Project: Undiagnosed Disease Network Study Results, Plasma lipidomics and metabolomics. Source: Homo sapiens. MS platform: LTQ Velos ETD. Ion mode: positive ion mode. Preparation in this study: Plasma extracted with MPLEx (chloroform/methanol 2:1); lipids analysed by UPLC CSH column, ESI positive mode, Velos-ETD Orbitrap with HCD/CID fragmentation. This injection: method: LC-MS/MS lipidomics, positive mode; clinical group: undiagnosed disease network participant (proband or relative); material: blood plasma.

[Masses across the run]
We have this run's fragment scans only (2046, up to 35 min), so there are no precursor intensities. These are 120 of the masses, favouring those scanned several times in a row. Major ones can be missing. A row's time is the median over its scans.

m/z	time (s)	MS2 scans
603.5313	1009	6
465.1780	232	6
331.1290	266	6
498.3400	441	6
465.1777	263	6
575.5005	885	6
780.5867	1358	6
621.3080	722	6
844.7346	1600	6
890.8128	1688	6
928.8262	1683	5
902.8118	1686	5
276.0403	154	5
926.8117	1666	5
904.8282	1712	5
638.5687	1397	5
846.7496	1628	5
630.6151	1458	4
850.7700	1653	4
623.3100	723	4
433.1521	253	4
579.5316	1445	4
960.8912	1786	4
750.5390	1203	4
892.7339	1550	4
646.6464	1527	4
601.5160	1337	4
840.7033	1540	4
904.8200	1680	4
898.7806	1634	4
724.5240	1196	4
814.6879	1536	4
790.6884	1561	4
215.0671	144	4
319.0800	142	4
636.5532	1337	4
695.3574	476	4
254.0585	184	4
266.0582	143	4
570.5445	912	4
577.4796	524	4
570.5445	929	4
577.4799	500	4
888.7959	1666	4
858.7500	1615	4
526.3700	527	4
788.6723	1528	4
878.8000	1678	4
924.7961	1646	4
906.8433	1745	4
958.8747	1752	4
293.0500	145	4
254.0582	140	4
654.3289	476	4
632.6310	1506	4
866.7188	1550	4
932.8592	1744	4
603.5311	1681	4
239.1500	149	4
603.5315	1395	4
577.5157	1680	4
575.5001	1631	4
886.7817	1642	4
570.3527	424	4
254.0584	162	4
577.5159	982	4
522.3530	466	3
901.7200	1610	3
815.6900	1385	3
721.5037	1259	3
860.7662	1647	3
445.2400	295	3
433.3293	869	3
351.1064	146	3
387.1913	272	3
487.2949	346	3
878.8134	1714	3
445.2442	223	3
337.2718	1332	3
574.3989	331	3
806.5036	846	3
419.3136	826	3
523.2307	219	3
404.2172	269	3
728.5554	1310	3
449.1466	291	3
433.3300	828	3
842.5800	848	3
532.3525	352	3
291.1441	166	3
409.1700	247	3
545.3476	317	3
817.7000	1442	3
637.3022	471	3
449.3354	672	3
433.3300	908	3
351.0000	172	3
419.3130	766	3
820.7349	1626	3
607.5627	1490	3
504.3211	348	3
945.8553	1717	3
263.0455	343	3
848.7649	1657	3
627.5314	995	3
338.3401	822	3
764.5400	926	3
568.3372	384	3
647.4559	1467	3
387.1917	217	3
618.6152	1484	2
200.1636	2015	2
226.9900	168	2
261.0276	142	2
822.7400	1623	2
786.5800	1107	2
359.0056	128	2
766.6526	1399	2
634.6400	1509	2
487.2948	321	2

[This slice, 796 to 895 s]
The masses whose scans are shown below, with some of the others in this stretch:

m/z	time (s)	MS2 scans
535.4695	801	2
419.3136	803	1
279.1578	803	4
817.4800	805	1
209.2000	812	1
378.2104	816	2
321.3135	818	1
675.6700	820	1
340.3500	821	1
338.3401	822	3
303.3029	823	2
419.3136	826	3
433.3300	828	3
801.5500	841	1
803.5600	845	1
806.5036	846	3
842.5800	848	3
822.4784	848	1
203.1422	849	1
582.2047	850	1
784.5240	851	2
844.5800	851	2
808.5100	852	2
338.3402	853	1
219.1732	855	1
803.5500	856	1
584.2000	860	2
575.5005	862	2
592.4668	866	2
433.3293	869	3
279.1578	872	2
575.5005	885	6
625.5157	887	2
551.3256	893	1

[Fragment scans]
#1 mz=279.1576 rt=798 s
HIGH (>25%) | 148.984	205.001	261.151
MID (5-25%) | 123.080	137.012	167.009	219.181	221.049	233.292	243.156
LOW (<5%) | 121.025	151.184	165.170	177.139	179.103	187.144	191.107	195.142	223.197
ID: Composition C16H23O4+; not identified further. A better scan would help confirm this. Some main peaks are unassigned, so the spectrum may be mixed.

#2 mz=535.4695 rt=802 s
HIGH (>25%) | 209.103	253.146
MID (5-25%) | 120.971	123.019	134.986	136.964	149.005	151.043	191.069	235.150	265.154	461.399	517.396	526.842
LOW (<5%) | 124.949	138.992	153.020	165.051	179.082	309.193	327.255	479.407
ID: Composition C34H63O4+; not identified further. A better scan would help confirm this.

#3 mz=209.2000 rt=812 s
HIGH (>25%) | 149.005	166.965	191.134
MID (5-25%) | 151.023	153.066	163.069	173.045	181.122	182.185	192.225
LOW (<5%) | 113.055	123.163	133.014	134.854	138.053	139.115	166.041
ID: Composition C13H25N2+; not identified further. A better scan would help confirm this. Some main peaks are unassigned, so the spectrum may be mixed.

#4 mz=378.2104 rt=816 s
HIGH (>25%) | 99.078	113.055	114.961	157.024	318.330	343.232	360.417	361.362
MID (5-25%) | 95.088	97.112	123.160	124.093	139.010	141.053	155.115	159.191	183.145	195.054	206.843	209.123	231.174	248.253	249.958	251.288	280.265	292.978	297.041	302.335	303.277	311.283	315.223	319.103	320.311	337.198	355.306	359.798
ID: Ion formula probably C17H32NO8+. A better scan would help confirm this. Some main peaks are unassigned, so the spectrum may be mixed.

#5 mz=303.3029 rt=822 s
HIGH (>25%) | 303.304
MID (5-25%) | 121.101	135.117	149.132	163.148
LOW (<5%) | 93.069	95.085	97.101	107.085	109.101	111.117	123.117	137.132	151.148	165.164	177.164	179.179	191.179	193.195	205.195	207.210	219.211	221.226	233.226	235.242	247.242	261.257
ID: Composition C22H39+; not identified further. May be an in-source fragment. Confidence 1.00.

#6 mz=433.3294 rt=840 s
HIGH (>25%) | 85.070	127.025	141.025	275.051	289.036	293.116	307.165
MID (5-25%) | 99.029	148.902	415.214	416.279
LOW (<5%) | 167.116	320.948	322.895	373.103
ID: Ion formula probably C27H45O4+. A better scan would help confirm this. Some main peaks are unassigned, so the spectrum may be mixed.

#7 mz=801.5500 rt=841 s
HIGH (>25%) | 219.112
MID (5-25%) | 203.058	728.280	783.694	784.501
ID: Ion formula probably C48H73N4O6+. Another ion of the same compound would help confirm this. Confidence 0.70.

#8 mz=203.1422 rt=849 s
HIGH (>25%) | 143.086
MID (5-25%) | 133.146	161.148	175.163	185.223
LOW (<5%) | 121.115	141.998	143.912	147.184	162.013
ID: Ion formula probably C14H19O+. May be an in-source fragment. Confidence 0.53.

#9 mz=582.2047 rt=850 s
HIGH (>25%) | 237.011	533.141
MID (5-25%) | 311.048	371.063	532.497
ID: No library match. Tentative formulas, best first: C29H32N3O10+ 0.09.

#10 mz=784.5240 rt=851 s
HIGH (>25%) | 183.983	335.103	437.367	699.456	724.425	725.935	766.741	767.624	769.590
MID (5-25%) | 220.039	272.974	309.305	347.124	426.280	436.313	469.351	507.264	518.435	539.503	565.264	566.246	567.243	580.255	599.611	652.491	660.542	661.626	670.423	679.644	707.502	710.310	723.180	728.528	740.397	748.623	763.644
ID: Ion formula probably C48H70N3O6+. Another ion of the same compound would help confirm this.

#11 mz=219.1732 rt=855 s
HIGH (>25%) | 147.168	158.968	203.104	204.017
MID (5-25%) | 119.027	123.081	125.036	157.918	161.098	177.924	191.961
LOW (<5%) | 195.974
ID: Ion formula probably C15H23O+. A better scan would help confirm this. Some main peaks are unassigned, so the spectrum may be mixed.

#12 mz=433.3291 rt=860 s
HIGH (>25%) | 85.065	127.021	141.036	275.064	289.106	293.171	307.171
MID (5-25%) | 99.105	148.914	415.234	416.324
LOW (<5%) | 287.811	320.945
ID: Ion formula probably C27H45O4+. A better scan would help confirm this. Some main peaks are unassigned, so the spectrum may be mixed.

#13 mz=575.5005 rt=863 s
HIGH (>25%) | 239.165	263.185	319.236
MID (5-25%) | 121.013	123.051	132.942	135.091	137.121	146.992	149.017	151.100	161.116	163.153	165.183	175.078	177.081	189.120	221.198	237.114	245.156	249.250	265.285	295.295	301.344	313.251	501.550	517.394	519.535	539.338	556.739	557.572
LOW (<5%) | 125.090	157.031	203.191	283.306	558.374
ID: Composition C37H67O4+; not identified further. A better scan would help confirm this.

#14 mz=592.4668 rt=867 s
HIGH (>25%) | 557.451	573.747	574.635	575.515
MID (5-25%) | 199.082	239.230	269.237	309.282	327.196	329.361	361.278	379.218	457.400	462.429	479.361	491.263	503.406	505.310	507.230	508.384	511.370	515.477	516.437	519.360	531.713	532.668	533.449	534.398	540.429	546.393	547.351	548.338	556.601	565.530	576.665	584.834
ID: Composition C32H67NO6P+; not identified further. A better scan would help confirm this. Some main peaks are unassigned, so the spectrum may be mixed.

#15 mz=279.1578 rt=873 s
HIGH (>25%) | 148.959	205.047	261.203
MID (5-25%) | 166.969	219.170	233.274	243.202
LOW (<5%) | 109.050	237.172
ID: Composition C16H23O4+; not identified further. A better scan would help confirm this. Some main peaks are unassigned, so the spectrum may be mixed.

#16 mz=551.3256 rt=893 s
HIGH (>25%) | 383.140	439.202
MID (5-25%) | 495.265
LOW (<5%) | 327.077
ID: Assigned ions: 495.265 C30H40O4P+, 439.202 C26H32O4P+, 383.140 C22H24O4P+. Tentatively bis(2,4-ditert-butylphenyl) phenyl phosphate, CC(C)(C)c1ccc(OP(=O)(Oc2ccccc2)Oc2ccc(C(C)(C)C)cc2C(C)(C)C)c(C(C)(C)C)c1 (C34H47O4P, [M+H]+). Confidence 0.55.
Ranked candidates for C34H47O4P [M+H]+: bis(2,4-ditert-butylphenyl) phenyl phosphate, CC(C)(C)c1ccc(OP(=O)(Oc2ccccc2)Oc2ccc(C(C)(C)C)cc2C(C)(C)C)c(C(C)(C)C)c1, p=0.55; something else, p=0.45

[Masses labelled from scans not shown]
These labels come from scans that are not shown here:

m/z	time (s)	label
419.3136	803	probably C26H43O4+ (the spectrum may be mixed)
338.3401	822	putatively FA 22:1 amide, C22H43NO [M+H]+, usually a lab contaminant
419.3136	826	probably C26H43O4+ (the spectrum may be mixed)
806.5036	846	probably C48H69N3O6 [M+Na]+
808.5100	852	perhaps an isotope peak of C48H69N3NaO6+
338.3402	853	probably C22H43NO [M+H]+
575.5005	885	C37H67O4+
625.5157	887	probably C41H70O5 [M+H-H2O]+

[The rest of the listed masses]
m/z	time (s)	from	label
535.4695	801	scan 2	probably C34H63O4+
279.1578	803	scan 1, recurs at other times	probably C16H23O4+ (the spectrum may be mixed) (perhaps background, or a peak's tail)
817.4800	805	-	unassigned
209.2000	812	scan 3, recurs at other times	probably C13H25N2+ (the spectrum may be mixed) (perhaps background, or a peak's tail)
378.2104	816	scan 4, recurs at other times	tentatively C17H32NO8+ (the spectrum may be mixed) (perhaps background, or a peak's tail)
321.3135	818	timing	probably [M+H-NH3]+ of the molecule that gives 338.3401 (putatively FA 22:1 amide), usually a lab contaminant
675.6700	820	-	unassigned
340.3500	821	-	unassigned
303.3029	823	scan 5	C22H39+
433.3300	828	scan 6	tentatively C27H45O4+ (the spectrum may be mixed)
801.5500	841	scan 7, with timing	probably [M+NH4]+ of the molecule that gives 806.5036 (C48H69N3O6)
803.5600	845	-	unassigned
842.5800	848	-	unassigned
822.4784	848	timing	probably [M+K]+ of the molecule that gives 806.5036 (C48H69N3O6)
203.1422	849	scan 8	tentatively C14H19O+
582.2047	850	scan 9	unassigned
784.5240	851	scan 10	tentatively C48H70N3O6+
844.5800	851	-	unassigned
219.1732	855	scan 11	tentatively C15H23O+ (the spectrum may be mixed)
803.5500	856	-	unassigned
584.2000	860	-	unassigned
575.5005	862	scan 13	probably C37H67O4+
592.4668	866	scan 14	probably C32H67NO6P+ (the spectrum may be mixed)
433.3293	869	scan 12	tentatively C27H45O4+ (the spectrum may be mixed)
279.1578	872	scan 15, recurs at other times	probably C16H23O4+ (the spectrum may be mixed) (perhaps background, or a peak's tail)
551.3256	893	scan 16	tentatively bis(2,4-ditert-butylphenyl) phenyl phosphate, C34H47O4P [M+H]+, usually a lab contaminant

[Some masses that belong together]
- At 822 s, 2 masses probably come from one molecule, putatively FA 22:1 amide (C22H43NO), usually a lab contaminant: 338.3401 [M+H]+ and 321.3135 [M+H-NH3]+.
- At 846 s, 3 masses probably come from one molecule, C48H69N3O6: 806.5036 [M+Na]+, 801.5500 [M+NH4]+ and 822.4784 [M+K]+.